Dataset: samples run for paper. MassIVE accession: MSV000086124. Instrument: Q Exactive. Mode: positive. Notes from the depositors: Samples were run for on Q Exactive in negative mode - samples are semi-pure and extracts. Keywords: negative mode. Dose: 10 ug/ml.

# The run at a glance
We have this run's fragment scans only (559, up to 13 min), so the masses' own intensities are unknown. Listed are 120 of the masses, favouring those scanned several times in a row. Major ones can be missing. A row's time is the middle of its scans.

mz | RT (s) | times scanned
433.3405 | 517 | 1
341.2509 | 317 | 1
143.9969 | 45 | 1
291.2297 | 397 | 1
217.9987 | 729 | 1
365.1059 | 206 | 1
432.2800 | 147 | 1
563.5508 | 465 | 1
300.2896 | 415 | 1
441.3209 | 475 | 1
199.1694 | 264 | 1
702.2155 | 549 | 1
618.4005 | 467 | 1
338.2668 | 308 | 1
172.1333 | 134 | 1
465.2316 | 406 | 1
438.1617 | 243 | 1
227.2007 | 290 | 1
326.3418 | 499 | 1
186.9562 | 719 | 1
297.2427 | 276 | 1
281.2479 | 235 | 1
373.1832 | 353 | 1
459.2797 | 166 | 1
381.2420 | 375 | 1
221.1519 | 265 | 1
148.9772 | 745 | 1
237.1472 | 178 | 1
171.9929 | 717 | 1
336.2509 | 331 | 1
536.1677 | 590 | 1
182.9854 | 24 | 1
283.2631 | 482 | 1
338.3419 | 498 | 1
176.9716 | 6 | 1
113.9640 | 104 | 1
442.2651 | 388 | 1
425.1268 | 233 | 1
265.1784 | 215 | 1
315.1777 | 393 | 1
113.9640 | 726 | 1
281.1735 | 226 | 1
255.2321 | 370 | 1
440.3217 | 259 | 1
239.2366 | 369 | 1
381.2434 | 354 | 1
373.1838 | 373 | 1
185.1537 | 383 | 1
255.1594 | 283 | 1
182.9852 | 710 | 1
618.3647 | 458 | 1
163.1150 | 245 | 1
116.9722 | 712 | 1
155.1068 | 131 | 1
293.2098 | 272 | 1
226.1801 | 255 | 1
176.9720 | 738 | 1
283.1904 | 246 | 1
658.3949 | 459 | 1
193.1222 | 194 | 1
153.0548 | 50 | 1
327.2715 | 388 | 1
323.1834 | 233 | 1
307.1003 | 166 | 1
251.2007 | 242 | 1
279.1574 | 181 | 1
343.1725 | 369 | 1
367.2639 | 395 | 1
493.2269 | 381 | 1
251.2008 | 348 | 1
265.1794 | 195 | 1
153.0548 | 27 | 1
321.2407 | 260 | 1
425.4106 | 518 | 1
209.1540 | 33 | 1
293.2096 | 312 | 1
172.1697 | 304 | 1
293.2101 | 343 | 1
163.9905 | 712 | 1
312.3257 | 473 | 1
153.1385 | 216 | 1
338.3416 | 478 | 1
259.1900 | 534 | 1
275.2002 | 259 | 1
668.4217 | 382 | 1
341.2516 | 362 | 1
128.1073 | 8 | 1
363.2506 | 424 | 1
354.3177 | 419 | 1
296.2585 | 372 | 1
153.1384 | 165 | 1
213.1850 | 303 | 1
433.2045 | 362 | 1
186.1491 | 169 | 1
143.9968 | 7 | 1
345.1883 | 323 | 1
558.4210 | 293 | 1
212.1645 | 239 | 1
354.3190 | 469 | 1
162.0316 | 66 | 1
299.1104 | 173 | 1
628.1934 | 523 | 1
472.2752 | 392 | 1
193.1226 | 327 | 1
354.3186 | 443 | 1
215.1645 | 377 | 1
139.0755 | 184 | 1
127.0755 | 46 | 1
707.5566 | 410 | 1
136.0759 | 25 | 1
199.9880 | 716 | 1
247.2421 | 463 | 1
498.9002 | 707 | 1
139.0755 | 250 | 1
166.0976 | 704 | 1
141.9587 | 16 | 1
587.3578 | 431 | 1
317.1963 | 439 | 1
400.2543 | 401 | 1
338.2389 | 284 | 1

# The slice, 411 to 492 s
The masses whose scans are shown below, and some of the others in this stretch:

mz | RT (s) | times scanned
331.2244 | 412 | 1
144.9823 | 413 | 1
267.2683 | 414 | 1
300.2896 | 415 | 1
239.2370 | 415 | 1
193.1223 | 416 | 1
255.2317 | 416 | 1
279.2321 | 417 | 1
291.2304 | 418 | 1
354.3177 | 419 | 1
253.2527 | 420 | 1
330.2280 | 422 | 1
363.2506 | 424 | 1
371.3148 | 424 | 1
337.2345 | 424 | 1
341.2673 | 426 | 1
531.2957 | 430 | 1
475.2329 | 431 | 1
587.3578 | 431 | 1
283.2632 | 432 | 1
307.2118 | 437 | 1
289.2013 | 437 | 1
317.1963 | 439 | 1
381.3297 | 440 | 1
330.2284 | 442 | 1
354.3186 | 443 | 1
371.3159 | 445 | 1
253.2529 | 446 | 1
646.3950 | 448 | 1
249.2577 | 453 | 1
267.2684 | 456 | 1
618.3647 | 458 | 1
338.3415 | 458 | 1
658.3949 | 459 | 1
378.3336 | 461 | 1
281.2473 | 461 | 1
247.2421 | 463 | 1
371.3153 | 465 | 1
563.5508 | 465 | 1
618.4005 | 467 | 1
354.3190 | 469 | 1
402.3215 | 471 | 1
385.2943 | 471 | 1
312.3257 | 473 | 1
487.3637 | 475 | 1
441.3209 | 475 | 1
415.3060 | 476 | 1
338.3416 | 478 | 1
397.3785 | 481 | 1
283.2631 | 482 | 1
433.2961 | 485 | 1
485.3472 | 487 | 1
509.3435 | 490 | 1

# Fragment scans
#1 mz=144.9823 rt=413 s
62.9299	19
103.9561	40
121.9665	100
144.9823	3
Reads as inorganic or metal-containing ion.

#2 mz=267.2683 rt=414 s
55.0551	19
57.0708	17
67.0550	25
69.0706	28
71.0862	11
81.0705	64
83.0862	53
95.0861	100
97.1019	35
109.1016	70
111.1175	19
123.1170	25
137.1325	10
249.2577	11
Tentatively the lipid FOH 18:2 (C18H34O, [M+H]+).
Annotated peaks: 55.0551 C4H7+; 57.0708 C4H9+; 67.0550 C5H7+; 69.0706 C5H9+; 71.0862 C5H11+; 81.0705 C6H9+; 83.0862 C6H11+; 95.0861 C7H11+; 97.1019 C7H13+; 109.1016 C8H13+; 111.1175 C8H15+; 123.1170 C9H15+; 137.1325 C10H17+; 249.2577 C18H33+ (H2O lost)

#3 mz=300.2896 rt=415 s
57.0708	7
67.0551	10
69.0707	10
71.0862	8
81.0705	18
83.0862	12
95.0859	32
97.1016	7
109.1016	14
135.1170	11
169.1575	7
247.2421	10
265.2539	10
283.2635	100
Likely formula C18H34O2 ([M+NH4]+, ion C18H38NO2+).
Annotated peaks: 57.0708 C4H9+; 67.0551 C5H7+; 69.0707 C5H9+; 71.0862 C5H11+; 81.0705 C6H9+; 83.0862 C6H11+; 95.0859 C7H11+; 97.1016 C7H13+; 109.1016 C8H13+; 135.1170 C10H15+; 247.2421 C18H31+ (2 H2O + NH3 lost); 265.2539 C18H33O+ (H2O + NH3 lost); 283.2635 C18H35O2+ (NH3 lost)

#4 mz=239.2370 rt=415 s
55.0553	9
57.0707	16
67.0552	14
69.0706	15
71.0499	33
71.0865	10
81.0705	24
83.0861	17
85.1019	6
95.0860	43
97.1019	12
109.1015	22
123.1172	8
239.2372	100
The ion is C16H31O+.
Annotated peaks: 55.0553 C4H7+; 57.0707 C4H9+; 67.0552 C5H7+; 69.0706 C5H9+; 71.0499 C4H7O+; 71.0865 C5H11+; 81.0705 C6H9+; 83.0861 C6H11+; 85.1019 C6H13+; 95.0860 C7H11+; 97.1019 C7H13+; 109.1015 C8H13+; 123.1172 C9H15+; 239.2372 C16H31O+ (precursor)

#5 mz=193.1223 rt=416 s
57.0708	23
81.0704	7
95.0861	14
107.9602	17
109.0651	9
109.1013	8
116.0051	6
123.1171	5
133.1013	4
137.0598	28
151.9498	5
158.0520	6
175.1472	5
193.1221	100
The ion is C12H17O2+.
Annotated peaks: 57.0708 C4H9+; 81.0704 C6H9+; 95.0861 C7H11+ (C5H6O2 lost); 109.0651 C7H9O+ (C5H8O lost); 109.1013 C8H13+ (C4H4O2 lost); 123.1171 C9H15+ (C3H2O2 lost); 133.1013 C10H13+ (C2H4O2 lost); 137.0598 C8H9O2+ (C4H8 lost); 193.1221 C12H17O2+ (precursor)

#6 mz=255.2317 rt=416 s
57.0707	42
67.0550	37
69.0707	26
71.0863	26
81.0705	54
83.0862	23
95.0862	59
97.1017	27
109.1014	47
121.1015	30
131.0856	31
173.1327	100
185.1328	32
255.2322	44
The ion is C16H31O2+.
Annotated peaks: 57.0707 C4H9+; 67.0550 C5H7+; 69.0707 C5H9+; 71.0863 C5H11+; 81.0705 C6H9+; 83.0862 C6H11+; 95.0862 C7H11+; 97.1017 C7H13+; 109.1014 C8H13+; 121.1015 C9H13+; 255.2322 C16H31O2+ (precursor)

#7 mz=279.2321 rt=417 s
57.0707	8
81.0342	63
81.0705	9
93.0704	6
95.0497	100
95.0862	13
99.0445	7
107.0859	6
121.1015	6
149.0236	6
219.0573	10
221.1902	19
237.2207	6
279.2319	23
The ion is C18H31O2+.
Annotated peaks: 57.0707 C4H9+; 81.0342 C5H5O+; 81.0705 C6H9+; 93.0704 C7H9+; 95.0497 C6H7O+; 95.0862 C7H11+; 99.0445 C5H7O2+; 107.0859 C8H11+; 121.1015 C9H13+; 221.1902 C15H25O+ (C3H6O lost); 279.2319 C18H31O2+ (precursor)

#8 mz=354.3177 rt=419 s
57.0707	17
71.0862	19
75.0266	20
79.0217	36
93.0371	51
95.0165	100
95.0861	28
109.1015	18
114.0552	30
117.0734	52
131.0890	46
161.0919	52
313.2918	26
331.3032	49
By mass alone: 114.0552 C5H8NO2+, 109.1015 C8H13+, 95.0861 C7H11+, 71.0862 C5H11+, 57.0707 C4H9+.

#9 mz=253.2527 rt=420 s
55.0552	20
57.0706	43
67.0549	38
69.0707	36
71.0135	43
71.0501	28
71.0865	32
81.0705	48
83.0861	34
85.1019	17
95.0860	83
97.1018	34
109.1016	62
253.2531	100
The ion is C17H33O+.
Annotated peaks: 55.0552 C4H7+; 57.0706 C4H9+; 67.0549 C5H7+; 69.0707 C5H9+; 71.0501 C4H7O+; 71.0865 C5H11+; 81.0705 C6H9+; 83.0861 C6H11+; 85.1019 C6H13+; 95.0860 C7H11+; 97.1018 C7H13+; 109.1016 C8H13+; 253.2531 C17H33O+ (precursor)

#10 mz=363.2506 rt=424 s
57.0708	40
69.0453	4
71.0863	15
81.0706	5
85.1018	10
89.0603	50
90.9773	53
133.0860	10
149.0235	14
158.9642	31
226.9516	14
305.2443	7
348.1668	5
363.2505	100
By mass alone: 89.0603 C4H9O2+, 85.1018 C6H13+, 81.0706 C6H9+, 71.0863 C5H11+, 69.0453 C3H5N2+. Commonly read as 89.0603 (polyethylene glycol unit), though other structures fit.

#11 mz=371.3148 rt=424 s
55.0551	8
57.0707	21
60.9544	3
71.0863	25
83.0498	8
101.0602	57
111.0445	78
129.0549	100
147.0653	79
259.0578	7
Di(2-ethylhexyl) adipate, C22H42O4, [M+H]+, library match (level 2). SMILES CCCCC(CC)COC(=O)CCCCC(=O)OCC(CC)CCCC A positional isomer or stereoisomer could give the same spectrum. Compound class: Lipids and lipid-like molecules > Fatty Acyls.
Annotated peaks: 55.0551 C4H7+; 57.0707 C4H9+; 71.0863 C5H11+; 83.0498 C5H7O+; 101.0602 C5H9O2+; 111.0445 C6H7O2+; 129.0549 C6H9O3+; 147.0653 C6H11O4+

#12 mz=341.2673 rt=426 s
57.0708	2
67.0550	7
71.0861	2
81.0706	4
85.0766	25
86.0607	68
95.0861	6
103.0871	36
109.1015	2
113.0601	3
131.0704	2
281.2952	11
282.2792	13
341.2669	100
By mass alone: 103.0871 C4H11N2O+, 95.0861 C7H11+, 86.0607 C4H8NO+, 85.0766 C4H9N2+, 81.0706 C6H9+, 67.0550 C5H7+.

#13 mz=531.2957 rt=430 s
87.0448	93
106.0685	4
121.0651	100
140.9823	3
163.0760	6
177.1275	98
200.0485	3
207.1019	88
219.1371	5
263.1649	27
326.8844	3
[M+H]+ of C30H42O8, probably Cc1cc(CCC(=O)OCCOCCOCCOC(=O)CCc2cc(C)c(O)c(C(C)(C)C)c2)ccc1O. Class: Benzene and substituted derivatives.
Chance of each structure for C30H42O8 [M+H]+: Cc1cc(CCC(=O)OCCOCCOCCOC(=O)CCc2cc(C)c(O)c(C(C)(C)C)c2)ccc1O (0.72); something else (0.28)
Annotated peaks: 87.0448 C4H7O2+; 121.0651 C8H9O+; 163.0760 C10H11O2+; 177.1275 C12H17O+; 207.1019 C12H15O3+; 263.1649 C16H23O3+

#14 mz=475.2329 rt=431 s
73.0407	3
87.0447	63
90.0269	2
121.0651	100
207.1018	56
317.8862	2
Tentative composition C26H35O8+.
Chance of each structure for C26H34O8 [M+H]+: Cc1cc(CCC(=O)OCCOCCOCCOC(=O)CCc2ccc(O)c(C)c2)ccc1O (0.23); COc1ccc(CCC(=O)OCCOCCOCCOC(=O)CCc2ccc(OC)cc2)cc1 (in silico) (0.05); something else (0.72)
Annotated peaks: 87.0447 C4H7O2+; 121.0651 C8H9O+; 207.1018 C12H15O3+

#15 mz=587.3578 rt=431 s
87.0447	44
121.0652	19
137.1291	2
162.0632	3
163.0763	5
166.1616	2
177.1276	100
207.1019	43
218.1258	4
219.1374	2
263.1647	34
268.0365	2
C34H50O8, [M+H]+, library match (level 2). SMILES Cc1cc(CCC(=O)OCCOCCOCCOC(=O)CCc2cc(C)c(O)c(C(C)(C)C)c2)cc(C(C)(C)C)c1O.
Annotated peaks: 87.0447 C4H7O2+; 121.0652 C8H9O+; 163.0763 C10H11O2+; 177.1276 C12H17O+; 207.1019 C12H15O3+; 263.1647 C16H23O3+

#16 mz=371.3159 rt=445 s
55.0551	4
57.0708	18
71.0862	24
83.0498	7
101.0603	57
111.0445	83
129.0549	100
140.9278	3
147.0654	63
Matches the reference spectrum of Di(2-ethylhexyl) adipate. Formula C22H42O4, ion [M+H]+, structure CCCCC(CC)COC(=O)CCCCC(=O)OCC(CC)CCCC. Regioisomers cannot be ruled out by MS2. (Fatty Acyls).
Annotated peaks: 55.0551 C4H7+; 57.0708 C4H9+; 71.0862 C5H11+; 83.0498 C5H7O+; 101.0603 C5H9O2+; 111.0445 C6H7O2+; 129.0549 C6H9O3+; 147.0654 C6H11O4+

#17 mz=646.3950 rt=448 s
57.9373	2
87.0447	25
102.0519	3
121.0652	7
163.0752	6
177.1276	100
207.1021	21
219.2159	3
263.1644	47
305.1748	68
Likely formula C36H52O9 ([M+NH4]+, ion C36H56NO9+).
Chance of each structure for C36H52O9 [M+NH4]+: CC(=O)Oc1c(C)cc(CCC(=O)OCCOCCOCCOC(=O)CCc2cc(C)c(O)c(C(C)(C)C)c2)cc1C(C)(C)C (in silico) (0.20); something else (0.80)
Annotated peaks: 87.0447 C4H7O2+; 121.0652 C8H9O+; 163.0752 C10H11O2+; 177.1276 C12H17O+; 207.1021 C12H15O3+; 263.1644 C16H23O3+; 305.1748 C18H25O4+

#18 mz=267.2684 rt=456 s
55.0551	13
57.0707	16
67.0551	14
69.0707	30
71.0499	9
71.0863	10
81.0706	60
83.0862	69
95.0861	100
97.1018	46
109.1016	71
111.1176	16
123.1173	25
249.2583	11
Tentatively the lipid FOH 18:2 (C18H34O, [M+H]+).
Annotated peaks: 55.0551 C4H7+; 57.0707 C4H9+; 67.0551 C5H7+; 69.0707 C5H9+; 71.0499 C4H7O+; 71.0863 C5H11+; 81.0706 C6H9+; 83.0862 C6H11+; 95.0861 C7H11+; 97.1018 C7H13+; 109.1016 C8H13+; 111.1176 C8H15+; 123.1173 C9H15+; 249.2583 C18H33+ (H2O lost)

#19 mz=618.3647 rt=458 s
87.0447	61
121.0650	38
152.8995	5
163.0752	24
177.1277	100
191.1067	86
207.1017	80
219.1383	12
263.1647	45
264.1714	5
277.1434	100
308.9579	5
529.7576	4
Likely formula C34H48O9 ([M+NH4]+, ion C34H52NO9+).
Annotated peaks: 87.0447 C4H7O2+; 121.0650 C8H9O+; 163.0752 C10H11O2+; 177.1277 C12H17O+; 191.1067 C12H15O2+; 207.1017 C12H15O3+; 219.1383 C14H19O2+; 263.1647 C16H23O3+

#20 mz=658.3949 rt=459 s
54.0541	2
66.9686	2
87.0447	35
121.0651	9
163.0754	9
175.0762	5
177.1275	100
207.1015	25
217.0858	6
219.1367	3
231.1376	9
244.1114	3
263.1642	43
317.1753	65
Tentative composition C37H56NO9+.
Annotated peaks: 87.0447 C4H7O2+; 121.0651 C8H9O+; 163.0754 C10H11O2+; 175.0762 C11H11O2+; 177.1275 C12H17O+; 207.1015 C12H15O3+; 217.0858 C13H13O3+; 263.1642 C16H23O3+; 317.1753 C19H25O4+

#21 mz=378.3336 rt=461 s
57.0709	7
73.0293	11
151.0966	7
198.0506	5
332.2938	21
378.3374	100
Mass differences fit C2H6O to 332.2938. By mass alone: 73.0293 C3H5O2+.

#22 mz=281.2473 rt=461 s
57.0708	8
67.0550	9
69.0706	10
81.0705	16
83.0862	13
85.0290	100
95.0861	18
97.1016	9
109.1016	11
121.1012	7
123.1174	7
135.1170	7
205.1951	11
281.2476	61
The ion is C18H33O2+.
Annotated peaks: 57.0708 C4H9+; 67.0550 C5H7+; 69.0706 C5H9+; 81.0705 C6H9+; 83.0862 C6H11+; 85.0290 C4H5O2+; 95.0861 C7H11+; 97.1016 C7H13+; 109.1016 C8H13+; 121.1012 C9H13+; 123.1174 C9H15+; 135.1170 C10H15+; 205.1951 C15H25+ (C3H8O2 lost); 281.2476 C18H33O2+ (precursor)

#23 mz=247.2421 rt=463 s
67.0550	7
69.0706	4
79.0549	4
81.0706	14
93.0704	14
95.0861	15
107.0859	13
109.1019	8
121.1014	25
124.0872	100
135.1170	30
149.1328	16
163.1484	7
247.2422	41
The ion is C18H31+.
Chance of each structure: octadeca-7,9,12-trien-6-ol, CCCCCC=CCC=CC=CC(O)CCCCC as [M+H-H2O]+ (0.16); octadeca-9,12,15-trien-8-ol, CCC=CCC=CCC=CC(O)CCCCCCC as [M+H-H2O]+ (0.08); octadeca-3,6,9,12-tetraene, CCC=CCC=CCC=CCC=CCCCCC as [M+H]+ (0.06); something else (0.70)
Annotated peaks: 67.0550 C5H7+; 69.0706 C5H9+; 79.0549 C6H7+; 81.0706 C6H9+; 93.0704 C7H9+; 95.0861 C7H11+; 107.0859 C8H11+; 109.1019 C8H13+; 121.1014 C9H13+; 135.1170 C10H15+; 149.1328 C11H17+ (C7H14 lost); 163.1484 C12H19+ (C6H12 lost); 247.2422 C18H31+ (precursor)

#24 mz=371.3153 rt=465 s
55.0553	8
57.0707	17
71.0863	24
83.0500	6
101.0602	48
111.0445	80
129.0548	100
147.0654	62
Level 2: Di(2-ethylhexyl) adipate | C22H42O4 | [M+H]+ | CCCCC(CC)COC(=O)CCCCC(=O)OCC(CC)CCCC Regioisomers cannot be ruled out by MS2. Belongs to Fatty Acyls.
Annotated peaks: 55.0553 C4H7+; 57.0707 C4H9+; 71.0863 C5H11+; 83.0500 C5H7O+; 101.0602 C5H9O2+; 111.0445 C6H7O2+; 129.0548 C6H9O3+; 147.0654 C6H11O4+

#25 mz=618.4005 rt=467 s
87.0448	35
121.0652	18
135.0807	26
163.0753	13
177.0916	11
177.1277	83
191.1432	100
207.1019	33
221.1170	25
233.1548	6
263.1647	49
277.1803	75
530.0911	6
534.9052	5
Likely formula C35H52O8 ([M+NH4]+, ion C35H56NO8+). Class: Benzene and substituted derivatives.
Chance of each structure for C35H52O8 [M+NH4]+: COc1c(C)cc(CCC(=O)OCCOCCOCCOC(=O)CCc2cc(C)c(O)c(C(C)(C)C)c2)cc1C(C)(C)C (0.06); CCC(C)(C)c1cc(CCC(=O)OCCOCCOCCOC(=O)CCc2cc(C)c(O)c(C(C)(C)C)c2)cc(C)c1O (in silico) (0.05); Cc1cc(CCC(=O)OCCOCCOCCOC(=O)CCc2cc(C(C)(C)C)c(O)c(C)c2C)cc(C(C)(C)C)c1O (in silico) (0.03); something else (0.86)
Annotated peaks: 87.0448 C4H7O2+; 121.0652 C8H9O+; 135.0807 C9H11O+; 163.0753 C10H11O2+; 177.0916 C11H13O2+; 177.1277 C12H17O+; 191.1432 C13H19O+; 207.1019 C12H15O3+; 233.1548 C15H21O2+; 263.1647 C16H23O3+; 277.1803 C17H25O3+

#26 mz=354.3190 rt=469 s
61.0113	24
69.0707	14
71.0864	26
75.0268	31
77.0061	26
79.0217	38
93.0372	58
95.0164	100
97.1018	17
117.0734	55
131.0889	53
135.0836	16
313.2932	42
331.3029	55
By mass alone: 97.1018 C7H13+, 71.0864 C5H11+, 69.0707 C5H9+.

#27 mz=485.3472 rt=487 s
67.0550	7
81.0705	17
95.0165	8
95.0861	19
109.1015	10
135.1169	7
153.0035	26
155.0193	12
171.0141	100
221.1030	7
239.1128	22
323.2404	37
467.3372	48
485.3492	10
Mass differences fit H2O to 467.3372. By mass alone: 135.1169 C10H15+, 109.1015 C8H13+, 95.0861 C7H11+, 81.0705 C6H9+, 67.0550 C5H7+.

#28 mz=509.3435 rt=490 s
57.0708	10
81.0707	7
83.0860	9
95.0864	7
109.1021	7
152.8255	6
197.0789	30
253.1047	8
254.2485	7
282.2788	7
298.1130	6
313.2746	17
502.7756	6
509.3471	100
By mass alone: 109.1021 C8H13+, 95.0864 C7H11+, 83.0860 C6H11+, 81.0707 C6H9+.

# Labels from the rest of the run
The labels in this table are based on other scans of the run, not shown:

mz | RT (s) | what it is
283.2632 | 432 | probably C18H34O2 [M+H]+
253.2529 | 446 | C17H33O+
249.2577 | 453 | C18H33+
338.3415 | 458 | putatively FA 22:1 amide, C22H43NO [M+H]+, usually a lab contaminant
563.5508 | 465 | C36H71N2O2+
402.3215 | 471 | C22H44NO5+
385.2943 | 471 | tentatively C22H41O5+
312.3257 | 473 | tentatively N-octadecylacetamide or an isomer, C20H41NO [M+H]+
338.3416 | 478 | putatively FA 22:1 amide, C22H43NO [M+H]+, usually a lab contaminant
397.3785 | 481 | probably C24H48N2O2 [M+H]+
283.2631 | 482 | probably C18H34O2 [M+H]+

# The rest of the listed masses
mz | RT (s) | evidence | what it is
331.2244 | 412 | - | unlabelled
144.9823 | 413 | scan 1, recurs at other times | probably an inorganic or metal-containing ion (perhaps background, or a peak's tail)
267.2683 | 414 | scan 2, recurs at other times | tentatively FOH 18:2, C18H34O [M+H]+ (perhaps background, or a peak's tail)
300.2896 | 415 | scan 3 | probably C18H34O2 [M+NH4]+
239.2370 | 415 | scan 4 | C16H31O+
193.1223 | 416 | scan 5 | C12H17O2+
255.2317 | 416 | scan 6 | C16H31O2+
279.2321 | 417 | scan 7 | C18H31O2+
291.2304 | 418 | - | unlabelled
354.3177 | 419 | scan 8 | unlabelled
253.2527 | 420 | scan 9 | C17H33O+
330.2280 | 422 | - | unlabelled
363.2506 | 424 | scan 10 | unlabelled
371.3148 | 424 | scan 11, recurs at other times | putatively Di(2-ethylhexyl) adipate, C22H42O4 [M+H]+, usually a lab contaminant (perhaps background, or a peak's tail)
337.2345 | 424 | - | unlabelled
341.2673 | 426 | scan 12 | unlabelled
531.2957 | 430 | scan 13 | likely Cc1cc(CCC(=O)OCCOCCOCCOC(=O)CCc2cc(C)c(O)c(C(C)(C)C)c2)ccc1O, C30H42O8 [M+H]+, usually a lab contaminant
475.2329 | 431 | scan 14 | tentatively C26H35O8+
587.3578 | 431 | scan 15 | putatively Cc1cc(CCC(=O)OCCOCCOCCOC(=O)CCc2cc(C)c(O)c(C(C)(C)C)c2)cc(C(C)(C)C)c1O, C34H50O8 [M+H]+, usually a lab contaminant
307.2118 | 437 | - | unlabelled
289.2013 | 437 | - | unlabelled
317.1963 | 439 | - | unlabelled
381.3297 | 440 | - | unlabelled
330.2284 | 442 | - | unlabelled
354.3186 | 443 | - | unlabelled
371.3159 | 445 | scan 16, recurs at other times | putatively Di(2-ethylhexyl) adipate, C22H42O4 [M+H]+, usually a lab contaminant (perhaps background, or a peak's tail)
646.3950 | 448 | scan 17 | probably C36H52O9 [M+NH4]+
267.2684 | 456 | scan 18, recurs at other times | tentatively FOH 18:2, C18H34O [M+H]+ (perhaps background, or a peak's tail)
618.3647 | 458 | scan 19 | probably C34H48O9 [M+NH4]+
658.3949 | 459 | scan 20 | tentatively C37H56NO9+
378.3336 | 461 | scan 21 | unlabelled
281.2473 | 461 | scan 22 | C18H33O2+
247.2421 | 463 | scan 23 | C18H31+
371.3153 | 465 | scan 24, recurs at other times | putatively Di(2-ethylhexyl) adipate, C22H42O4 [M+H]+, usually a lab contaminant (perhaps background, or a peak's tail)
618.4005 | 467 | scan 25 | probably C35H52O8 [M+NH4]+
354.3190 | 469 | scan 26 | unlabelled
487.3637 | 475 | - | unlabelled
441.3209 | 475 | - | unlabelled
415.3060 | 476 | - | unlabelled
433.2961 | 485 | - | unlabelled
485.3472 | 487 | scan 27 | unlabelled
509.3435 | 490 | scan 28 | unlabelled